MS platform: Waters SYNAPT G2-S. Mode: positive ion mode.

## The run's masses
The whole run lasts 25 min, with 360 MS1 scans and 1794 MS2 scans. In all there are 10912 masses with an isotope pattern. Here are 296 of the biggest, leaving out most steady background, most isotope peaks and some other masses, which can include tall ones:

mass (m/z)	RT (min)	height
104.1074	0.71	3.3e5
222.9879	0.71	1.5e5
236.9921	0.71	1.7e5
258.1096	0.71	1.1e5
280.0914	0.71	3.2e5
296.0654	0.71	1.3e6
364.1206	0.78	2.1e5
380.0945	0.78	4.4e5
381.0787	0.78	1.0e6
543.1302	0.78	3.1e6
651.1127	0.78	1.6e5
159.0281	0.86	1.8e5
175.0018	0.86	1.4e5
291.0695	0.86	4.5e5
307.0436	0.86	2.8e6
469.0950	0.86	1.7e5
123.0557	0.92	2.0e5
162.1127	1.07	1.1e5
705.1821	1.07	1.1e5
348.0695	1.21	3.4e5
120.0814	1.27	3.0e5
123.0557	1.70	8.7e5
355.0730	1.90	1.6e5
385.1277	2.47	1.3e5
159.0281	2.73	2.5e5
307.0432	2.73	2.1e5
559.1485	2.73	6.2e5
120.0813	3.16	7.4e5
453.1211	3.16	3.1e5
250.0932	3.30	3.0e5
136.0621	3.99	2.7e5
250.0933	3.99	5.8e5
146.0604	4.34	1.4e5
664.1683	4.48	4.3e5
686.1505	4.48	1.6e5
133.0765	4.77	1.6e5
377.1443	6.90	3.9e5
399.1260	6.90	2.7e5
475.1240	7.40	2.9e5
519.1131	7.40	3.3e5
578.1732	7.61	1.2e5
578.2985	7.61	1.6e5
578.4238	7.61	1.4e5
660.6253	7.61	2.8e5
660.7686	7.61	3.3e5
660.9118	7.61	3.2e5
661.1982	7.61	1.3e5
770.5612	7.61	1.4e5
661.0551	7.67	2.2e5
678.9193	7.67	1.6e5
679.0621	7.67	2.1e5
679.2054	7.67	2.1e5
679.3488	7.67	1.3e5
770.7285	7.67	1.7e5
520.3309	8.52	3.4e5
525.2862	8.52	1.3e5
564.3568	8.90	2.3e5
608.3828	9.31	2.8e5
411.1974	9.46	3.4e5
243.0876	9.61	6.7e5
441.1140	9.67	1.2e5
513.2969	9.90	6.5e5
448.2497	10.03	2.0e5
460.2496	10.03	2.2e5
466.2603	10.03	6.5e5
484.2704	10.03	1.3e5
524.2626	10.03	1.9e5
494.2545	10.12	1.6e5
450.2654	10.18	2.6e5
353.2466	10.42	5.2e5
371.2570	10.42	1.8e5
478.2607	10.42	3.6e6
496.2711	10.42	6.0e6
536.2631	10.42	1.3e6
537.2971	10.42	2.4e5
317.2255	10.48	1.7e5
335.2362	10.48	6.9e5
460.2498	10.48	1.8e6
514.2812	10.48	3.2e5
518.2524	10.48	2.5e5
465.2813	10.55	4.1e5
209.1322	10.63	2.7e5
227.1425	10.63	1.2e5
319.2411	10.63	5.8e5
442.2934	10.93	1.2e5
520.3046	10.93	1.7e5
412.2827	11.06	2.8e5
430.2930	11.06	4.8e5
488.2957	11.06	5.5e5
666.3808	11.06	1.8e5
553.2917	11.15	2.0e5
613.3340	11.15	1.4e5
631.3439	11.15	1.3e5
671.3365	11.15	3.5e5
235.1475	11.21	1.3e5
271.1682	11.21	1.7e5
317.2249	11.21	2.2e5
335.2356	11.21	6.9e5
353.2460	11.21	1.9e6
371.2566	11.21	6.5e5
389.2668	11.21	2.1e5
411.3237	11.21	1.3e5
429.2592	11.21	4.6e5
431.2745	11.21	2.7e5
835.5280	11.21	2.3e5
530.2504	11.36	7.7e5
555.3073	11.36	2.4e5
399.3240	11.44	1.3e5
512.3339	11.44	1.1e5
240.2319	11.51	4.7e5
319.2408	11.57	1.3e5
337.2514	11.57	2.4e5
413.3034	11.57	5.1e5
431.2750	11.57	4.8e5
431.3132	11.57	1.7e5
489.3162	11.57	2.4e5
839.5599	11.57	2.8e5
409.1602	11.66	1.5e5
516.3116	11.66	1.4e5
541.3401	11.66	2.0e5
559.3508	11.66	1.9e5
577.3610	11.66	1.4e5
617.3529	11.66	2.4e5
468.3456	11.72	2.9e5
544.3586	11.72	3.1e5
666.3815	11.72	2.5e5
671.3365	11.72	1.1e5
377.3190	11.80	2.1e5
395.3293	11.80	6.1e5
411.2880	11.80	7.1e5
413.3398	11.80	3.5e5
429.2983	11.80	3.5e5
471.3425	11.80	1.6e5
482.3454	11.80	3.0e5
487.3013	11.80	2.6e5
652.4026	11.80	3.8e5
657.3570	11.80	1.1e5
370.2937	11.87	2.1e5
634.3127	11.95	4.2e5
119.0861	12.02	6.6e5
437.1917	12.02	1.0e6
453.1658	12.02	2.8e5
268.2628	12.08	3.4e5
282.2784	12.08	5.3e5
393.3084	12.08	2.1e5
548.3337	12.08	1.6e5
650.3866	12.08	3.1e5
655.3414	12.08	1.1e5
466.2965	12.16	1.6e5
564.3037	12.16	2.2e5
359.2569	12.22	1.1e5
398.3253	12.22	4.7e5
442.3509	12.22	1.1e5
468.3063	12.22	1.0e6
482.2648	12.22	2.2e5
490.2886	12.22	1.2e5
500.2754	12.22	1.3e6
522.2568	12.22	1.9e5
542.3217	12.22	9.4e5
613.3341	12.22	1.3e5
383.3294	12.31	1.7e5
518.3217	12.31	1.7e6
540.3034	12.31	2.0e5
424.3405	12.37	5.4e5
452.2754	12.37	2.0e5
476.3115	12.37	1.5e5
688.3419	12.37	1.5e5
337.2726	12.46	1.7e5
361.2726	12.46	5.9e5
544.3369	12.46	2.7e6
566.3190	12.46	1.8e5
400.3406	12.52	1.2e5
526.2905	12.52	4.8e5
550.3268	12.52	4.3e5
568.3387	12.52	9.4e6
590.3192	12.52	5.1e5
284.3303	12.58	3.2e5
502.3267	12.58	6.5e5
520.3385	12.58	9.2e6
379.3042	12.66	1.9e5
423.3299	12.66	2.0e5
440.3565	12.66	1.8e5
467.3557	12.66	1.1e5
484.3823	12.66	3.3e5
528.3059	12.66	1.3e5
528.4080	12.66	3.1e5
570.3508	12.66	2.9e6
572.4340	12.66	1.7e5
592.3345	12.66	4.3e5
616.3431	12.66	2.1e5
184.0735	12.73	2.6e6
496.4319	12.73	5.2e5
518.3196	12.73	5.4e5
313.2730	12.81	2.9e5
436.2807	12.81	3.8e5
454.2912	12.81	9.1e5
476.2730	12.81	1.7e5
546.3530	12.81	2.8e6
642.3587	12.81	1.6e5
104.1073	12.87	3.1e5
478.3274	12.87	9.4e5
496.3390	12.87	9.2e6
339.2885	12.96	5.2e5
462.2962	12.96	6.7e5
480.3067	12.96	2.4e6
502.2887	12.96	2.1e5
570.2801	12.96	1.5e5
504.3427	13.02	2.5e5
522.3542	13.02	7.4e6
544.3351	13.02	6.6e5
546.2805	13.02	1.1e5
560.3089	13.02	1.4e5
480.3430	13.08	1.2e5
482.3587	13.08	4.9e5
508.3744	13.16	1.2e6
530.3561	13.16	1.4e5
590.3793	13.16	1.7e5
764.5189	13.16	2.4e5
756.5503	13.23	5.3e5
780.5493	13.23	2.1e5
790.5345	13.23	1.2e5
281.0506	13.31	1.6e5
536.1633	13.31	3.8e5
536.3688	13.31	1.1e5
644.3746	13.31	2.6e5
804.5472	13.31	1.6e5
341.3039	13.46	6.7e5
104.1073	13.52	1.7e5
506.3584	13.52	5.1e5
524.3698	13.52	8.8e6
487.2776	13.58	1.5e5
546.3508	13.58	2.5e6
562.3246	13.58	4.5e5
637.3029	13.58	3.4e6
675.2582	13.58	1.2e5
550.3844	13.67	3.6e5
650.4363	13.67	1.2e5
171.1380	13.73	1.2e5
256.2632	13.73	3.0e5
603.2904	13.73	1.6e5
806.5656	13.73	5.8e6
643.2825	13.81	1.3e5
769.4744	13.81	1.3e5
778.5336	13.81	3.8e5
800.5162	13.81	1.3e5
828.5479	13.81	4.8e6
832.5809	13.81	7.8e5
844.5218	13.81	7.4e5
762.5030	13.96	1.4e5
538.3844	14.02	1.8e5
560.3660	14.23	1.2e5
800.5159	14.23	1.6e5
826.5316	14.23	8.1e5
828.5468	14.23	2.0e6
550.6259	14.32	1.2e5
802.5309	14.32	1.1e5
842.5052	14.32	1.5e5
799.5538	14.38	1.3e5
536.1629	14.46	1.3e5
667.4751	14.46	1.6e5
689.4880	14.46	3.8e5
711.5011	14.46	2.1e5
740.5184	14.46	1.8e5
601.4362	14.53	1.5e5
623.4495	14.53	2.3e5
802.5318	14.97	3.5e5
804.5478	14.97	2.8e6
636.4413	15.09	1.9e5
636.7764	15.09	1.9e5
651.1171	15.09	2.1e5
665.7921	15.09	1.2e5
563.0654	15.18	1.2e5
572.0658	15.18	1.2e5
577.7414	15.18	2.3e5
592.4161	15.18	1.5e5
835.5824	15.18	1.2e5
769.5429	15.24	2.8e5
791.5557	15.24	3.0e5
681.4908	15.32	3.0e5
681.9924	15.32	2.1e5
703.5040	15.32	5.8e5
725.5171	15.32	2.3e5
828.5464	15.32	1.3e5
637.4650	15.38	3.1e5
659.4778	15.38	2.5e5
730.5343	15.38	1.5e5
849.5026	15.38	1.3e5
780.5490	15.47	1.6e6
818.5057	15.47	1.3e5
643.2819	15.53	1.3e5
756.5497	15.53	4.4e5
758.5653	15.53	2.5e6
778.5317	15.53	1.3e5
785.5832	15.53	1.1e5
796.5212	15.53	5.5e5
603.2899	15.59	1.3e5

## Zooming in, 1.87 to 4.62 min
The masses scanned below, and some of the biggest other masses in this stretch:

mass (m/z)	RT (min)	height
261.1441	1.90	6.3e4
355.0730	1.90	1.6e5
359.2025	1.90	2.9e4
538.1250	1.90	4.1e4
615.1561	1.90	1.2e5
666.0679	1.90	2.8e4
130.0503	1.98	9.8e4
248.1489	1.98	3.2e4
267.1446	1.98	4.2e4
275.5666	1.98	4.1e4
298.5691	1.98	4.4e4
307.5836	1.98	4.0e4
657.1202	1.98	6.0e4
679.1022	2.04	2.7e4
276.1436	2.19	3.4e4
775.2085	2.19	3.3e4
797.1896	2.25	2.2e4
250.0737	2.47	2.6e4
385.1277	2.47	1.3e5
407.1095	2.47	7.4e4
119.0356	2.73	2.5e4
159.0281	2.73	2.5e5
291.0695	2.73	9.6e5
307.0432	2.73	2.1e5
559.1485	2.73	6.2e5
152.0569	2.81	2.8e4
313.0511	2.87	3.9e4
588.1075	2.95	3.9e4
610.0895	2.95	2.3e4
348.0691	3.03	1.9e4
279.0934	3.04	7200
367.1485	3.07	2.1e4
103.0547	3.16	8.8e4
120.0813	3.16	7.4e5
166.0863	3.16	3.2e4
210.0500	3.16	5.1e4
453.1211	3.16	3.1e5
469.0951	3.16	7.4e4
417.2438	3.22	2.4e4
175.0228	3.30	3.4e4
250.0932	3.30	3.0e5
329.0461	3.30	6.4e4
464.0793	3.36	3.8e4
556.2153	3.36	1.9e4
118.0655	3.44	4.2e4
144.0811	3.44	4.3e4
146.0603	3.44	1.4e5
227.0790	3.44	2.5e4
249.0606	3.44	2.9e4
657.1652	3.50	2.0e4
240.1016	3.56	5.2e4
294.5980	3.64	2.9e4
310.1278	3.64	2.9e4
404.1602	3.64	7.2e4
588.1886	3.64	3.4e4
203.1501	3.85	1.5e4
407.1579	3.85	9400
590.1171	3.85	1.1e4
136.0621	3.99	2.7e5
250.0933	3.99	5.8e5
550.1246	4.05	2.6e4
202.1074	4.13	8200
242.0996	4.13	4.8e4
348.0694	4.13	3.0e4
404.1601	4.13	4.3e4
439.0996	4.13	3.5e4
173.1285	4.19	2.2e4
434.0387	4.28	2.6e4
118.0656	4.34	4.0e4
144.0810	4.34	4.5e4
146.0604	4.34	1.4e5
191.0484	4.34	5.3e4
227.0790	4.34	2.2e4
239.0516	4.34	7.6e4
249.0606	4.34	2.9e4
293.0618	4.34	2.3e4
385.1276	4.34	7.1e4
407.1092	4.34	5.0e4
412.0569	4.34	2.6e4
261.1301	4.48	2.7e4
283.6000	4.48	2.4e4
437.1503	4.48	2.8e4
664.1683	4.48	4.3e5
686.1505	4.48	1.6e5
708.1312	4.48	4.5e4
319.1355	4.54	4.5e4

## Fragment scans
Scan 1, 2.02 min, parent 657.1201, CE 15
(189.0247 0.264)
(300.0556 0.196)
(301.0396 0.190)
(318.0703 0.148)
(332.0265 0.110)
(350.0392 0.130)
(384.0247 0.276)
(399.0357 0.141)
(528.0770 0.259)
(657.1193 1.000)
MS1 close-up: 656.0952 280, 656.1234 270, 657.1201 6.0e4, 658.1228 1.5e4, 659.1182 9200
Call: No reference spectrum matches. Formula: undetermined.

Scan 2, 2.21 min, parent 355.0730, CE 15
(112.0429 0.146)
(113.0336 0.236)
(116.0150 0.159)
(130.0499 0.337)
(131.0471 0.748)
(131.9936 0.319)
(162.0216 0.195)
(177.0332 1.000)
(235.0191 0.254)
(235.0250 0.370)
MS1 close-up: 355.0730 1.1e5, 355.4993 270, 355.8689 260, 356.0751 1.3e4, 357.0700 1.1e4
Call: Likely Cys-Gly disulfide, NC(CSSCC(N)C(=O)NCC(=O)O)C(=O)NCC(=O)O or a close isomer (C10H18N4O6S2, [M+H]+).

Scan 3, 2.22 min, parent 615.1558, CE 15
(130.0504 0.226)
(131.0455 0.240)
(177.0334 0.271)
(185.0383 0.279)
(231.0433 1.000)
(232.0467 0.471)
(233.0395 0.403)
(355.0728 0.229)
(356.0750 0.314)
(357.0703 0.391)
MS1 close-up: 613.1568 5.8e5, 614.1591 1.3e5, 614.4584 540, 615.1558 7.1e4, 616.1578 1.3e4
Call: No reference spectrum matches. Formula: undetermined. Low-mass fragments fit 130.0504 C5H8NO3+.

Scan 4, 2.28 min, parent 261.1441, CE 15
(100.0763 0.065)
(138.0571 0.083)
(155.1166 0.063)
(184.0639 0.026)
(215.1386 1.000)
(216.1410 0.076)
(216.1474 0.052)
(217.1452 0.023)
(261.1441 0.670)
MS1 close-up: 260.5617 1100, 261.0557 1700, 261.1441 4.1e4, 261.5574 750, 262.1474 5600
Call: Best ion formula, uncertain: C11H21N2O5+. The call may need more than this one scan. (p = 0.67).
Peak formulas, by exact mass:
  261.1441 = C11H21N2O5+ precursor
  215.1386 = C10H19N2O3+ loss of CH2O2
  100.0763 = C5H10NO+

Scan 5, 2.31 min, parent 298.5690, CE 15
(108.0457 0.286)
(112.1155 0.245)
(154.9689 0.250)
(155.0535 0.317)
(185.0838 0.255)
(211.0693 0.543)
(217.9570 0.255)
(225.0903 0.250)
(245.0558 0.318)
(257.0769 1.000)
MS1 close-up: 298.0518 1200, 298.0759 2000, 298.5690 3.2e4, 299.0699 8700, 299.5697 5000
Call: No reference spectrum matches. Formula: undetermined.

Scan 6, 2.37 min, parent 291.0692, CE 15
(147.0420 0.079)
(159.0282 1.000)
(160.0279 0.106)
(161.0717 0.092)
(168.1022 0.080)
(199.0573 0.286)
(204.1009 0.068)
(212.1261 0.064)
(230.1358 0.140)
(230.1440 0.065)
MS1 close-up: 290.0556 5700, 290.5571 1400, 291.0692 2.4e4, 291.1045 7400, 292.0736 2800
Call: Likely Inosine, O=c1nc[nH]c2c1ncn2C1OC(CO)C(O)C1O (C10H12N4O5, [M+Na]+). (p = 0.71). Likely class: Purine nucleosides. This scan alone may not settle the call.
Peak formulas, by exact mass:
  161.0717 = C9H9N2O+
  159.0282 = C5H4N4NaO+
  147.0420 = C7H8NaO2+
Ranked candidates for C10H12N4O5 [M+Na]+:
  Inosine, O=c1nc[nH]c2c1ncn2C1OC(CO)C(O)C1O 0.71
  something else 0.29

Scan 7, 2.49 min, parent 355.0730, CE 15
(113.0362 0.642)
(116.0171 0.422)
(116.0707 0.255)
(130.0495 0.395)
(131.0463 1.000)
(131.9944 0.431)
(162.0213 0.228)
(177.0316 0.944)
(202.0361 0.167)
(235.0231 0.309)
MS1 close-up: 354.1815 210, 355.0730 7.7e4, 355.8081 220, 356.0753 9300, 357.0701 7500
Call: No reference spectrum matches. Formula: undetermined. Low-mass fragments fit 130.0495 C5H8NO3+, 116.0707 C5H10NO2+.

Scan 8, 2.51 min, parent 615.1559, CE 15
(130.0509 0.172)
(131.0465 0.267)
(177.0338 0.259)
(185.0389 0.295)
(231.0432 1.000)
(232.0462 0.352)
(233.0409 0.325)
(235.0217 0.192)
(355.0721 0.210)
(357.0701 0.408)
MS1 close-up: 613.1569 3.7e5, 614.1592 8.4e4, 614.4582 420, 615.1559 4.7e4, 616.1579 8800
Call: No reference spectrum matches. Formula: undetermined. Low-mass fragments fit 130.0509 C5H8NO3+.

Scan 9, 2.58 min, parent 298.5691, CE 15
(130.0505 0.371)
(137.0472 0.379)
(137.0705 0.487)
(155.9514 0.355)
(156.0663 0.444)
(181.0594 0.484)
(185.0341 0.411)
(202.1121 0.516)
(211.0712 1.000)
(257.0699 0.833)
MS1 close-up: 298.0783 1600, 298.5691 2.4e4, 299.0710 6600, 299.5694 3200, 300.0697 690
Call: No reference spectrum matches. Formula: undetermined.

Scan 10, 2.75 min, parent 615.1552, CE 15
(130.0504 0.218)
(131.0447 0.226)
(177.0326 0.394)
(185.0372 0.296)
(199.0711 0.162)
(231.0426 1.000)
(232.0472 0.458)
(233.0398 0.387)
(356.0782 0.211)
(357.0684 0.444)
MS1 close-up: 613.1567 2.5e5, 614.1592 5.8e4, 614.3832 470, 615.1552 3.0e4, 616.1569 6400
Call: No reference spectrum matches. Formula: undetermined. Low-mass fragments fit 130.0504 C5H8NO3+.

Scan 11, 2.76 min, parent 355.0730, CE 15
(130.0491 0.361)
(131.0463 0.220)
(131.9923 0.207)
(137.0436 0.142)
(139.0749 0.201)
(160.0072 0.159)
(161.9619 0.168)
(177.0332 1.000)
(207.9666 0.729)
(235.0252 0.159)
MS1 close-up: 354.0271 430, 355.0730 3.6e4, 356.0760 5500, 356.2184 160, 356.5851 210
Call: Best ion formula, uncertain: C10H19N4O6S2+. (p = 0.56).
Peak formulas, by exact mass:
  235.0252 = C6H9N3O5S+•
  207.9666 = C3H2N3O6S+
  177.0332 = C5H9N2O3S+
  161.9619 = C4H2O5S+•
  160.0072 = C5H6NO3S+
  139.0749 = C8H11O2+
  131.9923 = C3H2NO5+
  131.0463 = C4H7N2O3+
Ranked candidates for C10H18N4O6S2 [M+H]+:
  Cys-Gly disulfide, NC(CSSCC(N)C(=O)NCC(=O)O)C(=O)NCC(=O)O 0.50
  something else 0.50

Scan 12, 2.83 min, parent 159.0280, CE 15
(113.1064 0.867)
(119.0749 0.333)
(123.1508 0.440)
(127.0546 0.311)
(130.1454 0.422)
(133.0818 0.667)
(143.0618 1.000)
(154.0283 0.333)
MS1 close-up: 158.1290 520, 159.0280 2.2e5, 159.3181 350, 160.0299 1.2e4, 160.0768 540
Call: Best ion formula, uncertain: C6H7O5+. Some main peaks are unassigned, so the spectrum may be mixed.

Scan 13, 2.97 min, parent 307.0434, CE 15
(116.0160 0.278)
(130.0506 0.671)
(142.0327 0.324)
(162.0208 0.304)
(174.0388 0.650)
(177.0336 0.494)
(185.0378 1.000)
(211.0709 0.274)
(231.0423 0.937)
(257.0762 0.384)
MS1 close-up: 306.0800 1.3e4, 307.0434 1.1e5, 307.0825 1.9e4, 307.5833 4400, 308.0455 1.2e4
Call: This mass peaks at the same time as that of scan 6, and together they fit one molecule, C10H12N4O5, as [M+Na]+ there and [M+K]+ here. Going by this scan only: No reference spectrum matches. Formula: undetermined. Low-mass fragments fit 130.0506 C5H8NO3+.

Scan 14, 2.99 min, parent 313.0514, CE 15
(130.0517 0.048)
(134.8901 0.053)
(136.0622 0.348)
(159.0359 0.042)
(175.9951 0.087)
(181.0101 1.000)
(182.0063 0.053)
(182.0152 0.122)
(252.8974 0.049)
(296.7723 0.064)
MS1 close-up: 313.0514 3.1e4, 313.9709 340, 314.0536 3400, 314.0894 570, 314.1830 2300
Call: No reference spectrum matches. Formula: undetermined. Losses from the precursor: C5H8O4 to 181.0101.

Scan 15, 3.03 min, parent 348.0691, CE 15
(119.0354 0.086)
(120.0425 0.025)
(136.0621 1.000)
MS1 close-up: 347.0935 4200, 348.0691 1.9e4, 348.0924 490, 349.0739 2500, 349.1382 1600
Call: Likely adenosine 5'-monophosphate, Nc1ncnc2c1ncn2C1OC(COP(=O)(O)O)C(O)C1O or a close isomer (C10H14N5O7P, [M+H]+). (p = 0.83).
Peak formulas, by exact mass:
  136.0621 = C5H6N5+
  119.0354 = C5H3N4+
Ranked candidates for C10H14N5O7P [M+H]+:
  adenosine 5'-monophosphate, Nc1ncnc2c1ncn2C1OC(COP(=O)(O)O)C(O)C1O 0.28
  3'-AMP, Nc1ncnc2c1ncn2C1OC(CO)C(OP(=O)(O)O)C1O 0.05
  2'-Adenylic acid, Nc1ncnc2c1ncn2C1OC(CO)C(O)C1OP(=O)(O)O 0.04
  something else 0.63

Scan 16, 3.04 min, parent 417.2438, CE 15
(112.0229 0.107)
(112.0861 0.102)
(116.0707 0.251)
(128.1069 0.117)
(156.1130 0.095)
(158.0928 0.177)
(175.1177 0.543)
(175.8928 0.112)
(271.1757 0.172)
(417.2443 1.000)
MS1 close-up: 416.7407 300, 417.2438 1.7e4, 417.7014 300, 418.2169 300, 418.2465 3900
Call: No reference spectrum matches. Formula: undetermined. Low-mass fragments fit 158.0928 C6H12N3O2+, 156.1130 C7H14N3O+, 116.0707 C5H10NO2+.

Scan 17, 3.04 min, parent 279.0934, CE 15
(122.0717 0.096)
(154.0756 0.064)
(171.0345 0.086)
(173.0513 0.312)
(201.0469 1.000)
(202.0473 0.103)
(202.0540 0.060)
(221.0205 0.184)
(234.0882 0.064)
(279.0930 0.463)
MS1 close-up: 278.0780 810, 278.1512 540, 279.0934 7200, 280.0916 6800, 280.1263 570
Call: [M+H]+ of C18H15OP; best candidate, uncertain: Triphenylphosphine oxide, O=P(c1ccccc1)(c1ccccc1)c1ccccc1. (p = 0.70). Likely class: Benzene and substituted derivatives. This scan alone may not settle the call.
Peak formulas, by exact mass:
  279.0930 = C18H16OP+ precursor
  201.0469 = C12H10OP+ loss of C6H6
Ranked candidates for C18H15OP [M+H]+:
  Triphenylphosphine oxide, O=P(c1ccccc1)(c1ccccc1)c1ccccc1 0.70
  something else 0.30

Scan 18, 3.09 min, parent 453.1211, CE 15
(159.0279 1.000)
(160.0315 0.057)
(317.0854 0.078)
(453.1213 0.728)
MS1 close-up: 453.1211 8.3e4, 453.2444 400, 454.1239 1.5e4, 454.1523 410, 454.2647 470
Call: C16H22N4NaO10+; most likely C16H22N4O10 as [M+Na]+. No structure assigned. (p = 0.97).
Peak formulas, by exact mass:
  453.1213 = C16H22N4NaO10+ precursor
  159.0279 = C5H4N4NaO+

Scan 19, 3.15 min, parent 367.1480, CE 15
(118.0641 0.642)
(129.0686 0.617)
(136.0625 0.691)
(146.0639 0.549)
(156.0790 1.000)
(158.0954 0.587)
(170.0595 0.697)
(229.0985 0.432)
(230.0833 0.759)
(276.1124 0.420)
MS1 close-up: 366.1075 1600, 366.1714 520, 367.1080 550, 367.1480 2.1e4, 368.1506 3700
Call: Best ion formula, uncertain: C17H23N2O7+. This scan alone may not settle the call.

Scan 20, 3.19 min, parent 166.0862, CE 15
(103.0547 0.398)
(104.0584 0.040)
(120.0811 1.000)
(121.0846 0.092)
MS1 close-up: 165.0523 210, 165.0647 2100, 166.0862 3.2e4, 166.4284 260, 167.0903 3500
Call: Likely Phenylalanine, NC(Cc1ccccc1)C(=O)O or a close isomer (C9H11NO2, [M+H]+). (p = 0.74). Likely class: Carboxylic acids and derivatives.
Peak formulas, by exact mass:
  120.0811 = C8H10N+ loss of CH2O2
  103.0547 = C8H7+ loss of CH5NO2
Ranked candidates for C9H11NO2 [M+H]+:
  Phenylalanine, NC(Cc1ccccc1)C(=O)O 0.47
  something else 0.53

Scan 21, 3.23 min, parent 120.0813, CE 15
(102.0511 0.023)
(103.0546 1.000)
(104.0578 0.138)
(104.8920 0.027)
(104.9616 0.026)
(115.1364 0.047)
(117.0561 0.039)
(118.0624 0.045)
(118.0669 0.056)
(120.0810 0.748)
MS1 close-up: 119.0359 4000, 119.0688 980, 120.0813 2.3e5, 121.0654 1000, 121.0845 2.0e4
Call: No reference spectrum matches. Formula: undetermined. Losses from the precursor: NH3 to 103.0546. Low-mass fragments fit 103.0546 C8H7+.

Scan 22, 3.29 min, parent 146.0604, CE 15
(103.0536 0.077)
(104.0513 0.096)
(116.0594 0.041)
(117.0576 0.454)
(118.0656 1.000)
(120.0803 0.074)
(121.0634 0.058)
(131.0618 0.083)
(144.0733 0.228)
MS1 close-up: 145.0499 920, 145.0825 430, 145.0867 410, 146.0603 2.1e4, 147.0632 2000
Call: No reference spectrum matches. Formula: undetermined. Losses from the precursor: CO to 118.0656. Low-mass fragments fit 118.0656 C8H8N+.

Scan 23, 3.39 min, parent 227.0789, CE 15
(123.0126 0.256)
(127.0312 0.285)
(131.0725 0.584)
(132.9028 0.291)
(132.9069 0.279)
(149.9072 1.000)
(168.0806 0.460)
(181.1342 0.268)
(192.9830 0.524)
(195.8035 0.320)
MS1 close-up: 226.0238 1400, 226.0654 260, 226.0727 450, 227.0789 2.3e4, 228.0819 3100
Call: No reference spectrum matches. Formula: undetermined.

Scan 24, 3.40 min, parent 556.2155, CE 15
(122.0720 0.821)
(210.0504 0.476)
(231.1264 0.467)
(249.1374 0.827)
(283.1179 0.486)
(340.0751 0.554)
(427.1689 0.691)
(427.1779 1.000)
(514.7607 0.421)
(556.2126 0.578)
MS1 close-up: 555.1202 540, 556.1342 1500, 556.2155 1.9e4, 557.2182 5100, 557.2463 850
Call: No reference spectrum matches. Formula: undetermined. Losses from the precursor: C5H7NO3 to 427.1779.

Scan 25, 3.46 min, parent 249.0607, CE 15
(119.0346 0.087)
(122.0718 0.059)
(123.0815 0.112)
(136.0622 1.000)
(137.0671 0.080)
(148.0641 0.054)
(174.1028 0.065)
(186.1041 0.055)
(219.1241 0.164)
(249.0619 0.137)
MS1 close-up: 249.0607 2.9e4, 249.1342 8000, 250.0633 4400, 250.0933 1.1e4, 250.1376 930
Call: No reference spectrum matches. Formula: undetermined. Low-mass fragments fit 123.0815 C8H11O+.

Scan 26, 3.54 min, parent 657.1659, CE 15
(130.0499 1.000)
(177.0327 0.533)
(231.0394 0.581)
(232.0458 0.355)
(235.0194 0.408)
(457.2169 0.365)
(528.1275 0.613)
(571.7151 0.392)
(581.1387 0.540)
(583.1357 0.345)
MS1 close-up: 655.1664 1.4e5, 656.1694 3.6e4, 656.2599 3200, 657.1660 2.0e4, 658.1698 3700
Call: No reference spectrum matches. Formula: undetermined. Losses from the precursor: C5H7NO3 to 528.1275. Low-mass fragments fit 130.0499 C5H8NO3+.

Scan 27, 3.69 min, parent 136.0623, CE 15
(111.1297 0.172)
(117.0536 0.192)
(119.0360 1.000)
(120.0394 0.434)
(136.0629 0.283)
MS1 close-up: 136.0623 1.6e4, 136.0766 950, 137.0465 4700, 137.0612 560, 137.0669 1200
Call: Ion formula C3H11N3OP+; adduct and structure open. May be an in-source fragment.

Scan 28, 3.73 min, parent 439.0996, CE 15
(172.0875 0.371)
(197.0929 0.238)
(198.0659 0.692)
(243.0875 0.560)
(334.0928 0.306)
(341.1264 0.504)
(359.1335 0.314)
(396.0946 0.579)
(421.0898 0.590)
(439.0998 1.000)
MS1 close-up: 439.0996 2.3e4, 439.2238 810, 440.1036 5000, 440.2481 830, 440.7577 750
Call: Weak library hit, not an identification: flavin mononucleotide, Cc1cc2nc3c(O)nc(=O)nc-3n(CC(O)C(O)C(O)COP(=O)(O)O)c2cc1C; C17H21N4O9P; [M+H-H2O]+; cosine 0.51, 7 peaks. Ranked ion formulas (unconfirmed): C17H20N4O8P+ 0.70. If C17H20N4O8P+: peaks explained: 421.0898 C17H18N4O7P+, 396.0946 C16H19N3O7P+, 341.1264 C17H17N4O4+, 198.0659 C11H8N3O+, 197.0929 C9H13N2O3+, 172.0875 C10H10N3+. Losses from the precursor: H3PO4 to 341.1264.

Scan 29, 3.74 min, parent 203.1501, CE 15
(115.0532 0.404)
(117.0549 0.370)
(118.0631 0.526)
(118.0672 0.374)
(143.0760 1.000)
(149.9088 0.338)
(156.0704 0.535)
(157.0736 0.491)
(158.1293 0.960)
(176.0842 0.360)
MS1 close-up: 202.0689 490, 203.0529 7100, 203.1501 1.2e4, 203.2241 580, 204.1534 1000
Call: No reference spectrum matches. Formula: undetermined. Losses from the precursor: CH3NO to 158.1293.

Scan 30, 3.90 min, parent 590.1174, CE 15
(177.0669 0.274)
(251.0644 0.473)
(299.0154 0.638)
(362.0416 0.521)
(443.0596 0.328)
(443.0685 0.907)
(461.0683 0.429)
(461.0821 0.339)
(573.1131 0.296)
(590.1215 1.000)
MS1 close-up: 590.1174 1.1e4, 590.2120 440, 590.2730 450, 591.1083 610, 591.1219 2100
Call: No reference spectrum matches. Formula: undetermined.

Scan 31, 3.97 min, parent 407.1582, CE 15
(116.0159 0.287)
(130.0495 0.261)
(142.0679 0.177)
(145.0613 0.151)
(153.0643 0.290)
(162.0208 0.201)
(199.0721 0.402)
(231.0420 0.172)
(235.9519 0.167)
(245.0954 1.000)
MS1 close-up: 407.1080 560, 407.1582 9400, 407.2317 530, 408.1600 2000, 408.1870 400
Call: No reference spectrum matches. Formula: undetermined. Low-mass fragments fit 145.0613 C5H9N2O3+, 130.0495 C5H8NO3+.

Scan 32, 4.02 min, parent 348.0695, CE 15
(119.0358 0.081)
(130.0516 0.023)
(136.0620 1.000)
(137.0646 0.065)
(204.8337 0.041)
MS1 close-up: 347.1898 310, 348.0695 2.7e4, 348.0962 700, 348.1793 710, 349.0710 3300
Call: Likely adenosine 5'-monophosphate, Nc1ncnc2c1ncn2C1OC(COP(=O)(O)O)C(O)C1O or a close isomer (C10H14N5O7P, [M+H]+). (p = 0.84).
Peak formulas, by exact mass:
  136.0620 = C5H6N5+
  119.0358 = C5H3N4+
Ranked candidates for C10H14N5O7P [M+H]+:
  adenosine 5'-monophosphate, Nc1ncnc2c1ncn2C1OC(COP(=O)(O)O)C(O)C1O 0.29
  3'-AMP, Nc1ncnc2c1ncn2C1OC(CO)C(OP(=O)(O)O)C1O 0.05
  2'-Adenylic acid, Nc1ncnc2c1ncn2C1OC(CO)C(O)C1OP(=O)(O)O 0.04
  something else 0.62

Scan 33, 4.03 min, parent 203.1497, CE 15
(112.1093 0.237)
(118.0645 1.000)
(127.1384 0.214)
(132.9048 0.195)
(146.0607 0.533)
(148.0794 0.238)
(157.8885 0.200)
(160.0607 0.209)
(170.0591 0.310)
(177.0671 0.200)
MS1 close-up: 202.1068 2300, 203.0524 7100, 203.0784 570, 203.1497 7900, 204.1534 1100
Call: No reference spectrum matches. Formula: undetermined. The spectrum may be mixed.

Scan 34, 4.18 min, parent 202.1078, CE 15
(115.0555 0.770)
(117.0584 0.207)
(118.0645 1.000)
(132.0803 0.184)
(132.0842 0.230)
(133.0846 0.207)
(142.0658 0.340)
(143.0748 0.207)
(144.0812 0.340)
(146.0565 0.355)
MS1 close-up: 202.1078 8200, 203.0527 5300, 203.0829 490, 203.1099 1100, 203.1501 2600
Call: Best ion formula, uncertain: C10H12N5+. The call may need more than this one scan.

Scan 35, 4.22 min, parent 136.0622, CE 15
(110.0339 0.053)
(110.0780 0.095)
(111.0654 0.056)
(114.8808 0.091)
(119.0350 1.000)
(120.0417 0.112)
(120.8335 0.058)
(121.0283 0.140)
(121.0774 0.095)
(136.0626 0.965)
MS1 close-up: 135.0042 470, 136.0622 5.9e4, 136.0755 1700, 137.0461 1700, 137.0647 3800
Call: Ion formula C3H11N3OP+; adduct and structure open. May be an in-source fragment.

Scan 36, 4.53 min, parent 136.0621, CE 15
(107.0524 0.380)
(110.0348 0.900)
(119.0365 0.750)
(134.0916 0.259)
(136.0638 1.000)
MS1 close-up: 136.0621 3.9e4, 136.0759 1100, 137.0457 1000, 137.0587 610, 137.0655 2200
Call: Ion formula C3H11N3OP+; adduct and structure open. May be an in-source fragment.

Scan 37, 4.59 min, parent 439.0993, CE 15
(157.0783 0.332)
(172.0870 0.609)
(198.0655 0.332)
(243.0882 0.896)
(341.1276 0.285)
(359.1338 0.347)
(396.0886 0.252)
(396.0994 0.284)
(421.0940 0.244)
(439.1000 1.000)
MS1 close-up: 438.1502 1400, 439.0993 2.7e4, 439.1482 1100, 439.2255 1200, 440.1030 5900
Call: C17H20N4O8P+; most likely C17H19N4O8P as [M+H]+. No structure assigned.

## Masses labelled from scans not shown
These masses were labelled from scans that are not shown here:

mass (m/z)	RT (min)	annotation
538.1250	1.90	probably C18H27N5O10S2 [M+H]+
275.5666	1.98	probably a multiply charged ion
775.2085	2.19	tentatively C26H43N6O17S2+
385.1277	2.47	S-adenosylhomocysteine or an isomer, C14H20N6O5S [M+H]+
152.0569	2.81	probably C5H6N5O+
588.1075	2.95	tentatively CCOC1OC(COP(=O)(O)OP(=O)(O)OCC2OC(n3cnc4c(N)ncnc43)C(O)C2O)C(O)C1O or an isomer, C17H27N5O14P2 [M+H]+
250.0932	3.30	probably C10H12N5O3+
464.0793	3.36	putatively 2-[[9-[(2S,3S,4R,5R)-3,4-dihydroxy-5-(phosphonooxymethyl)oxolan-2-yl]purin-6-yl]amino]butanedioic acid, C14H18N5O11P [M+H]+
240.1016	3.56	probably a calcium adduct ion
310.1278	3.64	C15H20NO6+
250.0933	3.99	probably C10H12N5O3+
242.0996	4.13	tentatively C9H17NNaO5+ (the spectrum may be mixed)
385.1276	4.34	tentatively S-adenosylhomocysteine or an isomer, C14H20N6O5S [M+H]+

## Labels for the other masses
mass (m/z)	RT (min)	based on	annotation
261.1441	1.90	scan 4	tentatively C11H21N2O5+
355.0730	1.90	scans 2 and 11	likely Cys-Gly disulfide or an isomer, C10H18N4O6S2 [M+H]+
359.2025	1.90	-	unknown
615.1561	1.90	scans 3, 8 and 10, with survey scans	probably an isotope peak of 613.1569
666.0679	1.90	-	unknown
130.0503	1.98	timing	probably an in-source fragment of the molecule that gives 355.0730 (likely Cys-Gly disulfide or an isomer)
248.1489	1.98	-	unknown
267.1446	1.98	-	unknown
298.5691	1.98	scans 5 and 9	unknown
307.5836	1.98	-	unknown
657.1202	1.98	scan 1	unknown
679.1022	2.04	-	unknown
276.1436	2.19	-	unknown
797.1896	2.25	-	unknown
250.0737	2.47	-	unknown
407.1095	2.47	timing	probably [M+Na]+ of the molecule that gives 385.1277 (S-adenosylhomocysteine or an isomer)
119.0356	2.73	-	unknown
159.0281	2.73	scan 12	tentatively C6H7O5+ (the spectrum may be mixed)
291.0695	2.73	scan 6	likely Inosine, C10H12N4O5 [M+Na]+
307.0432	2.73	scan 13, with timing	probably [M+K]+ of the molecule that gives 291.0695 (likely Inosine)
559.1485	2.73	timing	probably [2M+Na]+ of the molecule that gives 291.0695 (likely Inosine)
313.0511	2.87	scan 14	unknown
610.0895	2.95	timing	probably [M+Na]+ of the molecule that gives 588.1075 (C17H27N5O14P2)
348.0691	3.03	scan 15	likely adenosine 5'-monophosphate or an isomer, C10H14N5O7P [M+H]+
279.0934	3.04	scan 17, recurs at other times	tentatively Triphenylphosphine oxide, C18H15OP [M+H]+, usually a lab contaminant (perhaps background, or a peak's tail)
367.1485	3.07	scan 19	tentatively C17H23N2O7+
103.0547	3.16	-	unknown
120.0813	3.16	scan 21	unknown
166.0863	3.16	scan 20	likely Phenylalanine or an isomer, C9H11NO2 [M+H]+
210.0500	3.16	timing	probably [M+2Na-H]+ of the molecule that gives 166.0863 (likely Phenylalanine or an isomer)
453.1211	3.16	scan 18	probably C16H22N4O10 [M+Na]+
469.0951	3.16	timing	probably [M+K]+ of the molecule that gives 453.1211 (C16H22N4O10)
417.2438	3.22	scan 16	unknown
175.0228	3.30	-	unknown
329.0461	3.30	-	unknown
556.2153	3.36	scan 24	unknown
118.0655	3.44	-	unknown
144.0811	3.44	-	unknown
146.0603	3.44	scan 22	unknown
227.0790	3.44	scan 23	unknown
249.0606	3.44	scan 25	unknown
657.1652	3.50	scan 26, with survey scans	probably an isotope peak of 655.1666
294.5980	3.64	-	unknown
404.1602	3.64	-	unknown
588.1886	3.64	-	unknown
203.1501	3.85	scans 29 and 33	unknown
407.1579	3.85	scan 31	unknown
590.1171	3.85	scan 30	unknown
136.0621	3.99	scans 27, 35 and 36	probably C3H11N3OP+
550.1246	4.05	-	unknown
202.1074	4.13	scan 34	tentatively C10H12N5+
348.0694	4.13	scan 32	likely adenosine 5'-monophosphate or an isomer, C10H14N5O7P [M+H]+
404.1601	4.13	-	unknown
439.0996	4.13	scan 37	probably C17H19N4O8P [M+H]+
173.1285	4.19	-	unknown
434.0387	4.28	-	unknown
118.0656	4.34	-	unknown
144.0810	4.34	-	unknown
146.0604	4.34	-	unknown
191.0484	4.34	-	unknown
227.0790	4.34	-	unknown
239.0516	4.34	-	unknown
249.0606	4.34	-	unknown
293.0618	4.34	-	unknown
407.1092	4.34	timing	probably [M+Na]+ of the molecule that gives 385.1276 (tentatively S-adenosylhomocysteine or an isomer)
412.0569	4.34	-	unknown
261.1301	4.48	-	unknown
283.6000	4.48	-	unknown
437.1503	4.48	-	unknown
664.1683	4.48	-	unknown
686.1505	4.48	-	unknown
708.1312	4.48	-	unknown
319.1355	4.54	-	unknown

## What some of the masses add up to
- At 1.90 min, 2 masses probably come from one molecule, likely Cys-Gly disulfide or an isomer (C10H18N4O6S2): 355.0730 [M+H]+ and 130.0503 fragment.
- At 2.47 min, 2 masses probably come from one molecule, S-adenosylhomocysteine or an isomer (C14H20N6O5S): 385.1277 [M+H]+ and 407.1095 [M+Na]+.
- At 2.73 min, 3 masses probably come from one molecule, likely Inosine (C10H12N4O5): 291.0695 [M+Na]+, 307.0432 [M+K]+ and 559.1485 [2M+Na]+.
- At 2.95 min, 2 masses probably come from one molecule, tentatively CCOC1OC(COP(=O)(O)OP(=O)(O)OCC2OC(n3cnc4c(N)ncnc43)C(O)C2O)C(O)C1O or an isomer (C17H27N5O14P2): 588.1075 [M+H]+ and 610.0895 [M+Na]+.
- At 3.16 min, 2 masses probably come from one molecule, likely Phenylalanine or an isomer (C9H11NO2): 166.0863 [M+H]+ and 210.0500 [M+2Na-H]+.
- At 3.16 min, 2 masses probably come from one molecule, C16H22N4O10: 453.1211 [M+Na]+ and 469.0951 [M+K]+.
- At 4.34 min, 2 masses probably come from one molecule, tentatively S-adenosylhomocysteine or an isomer (C14H20N6O5S): 385.1276 [M+H]+ and 407.1092 [M+Na]+.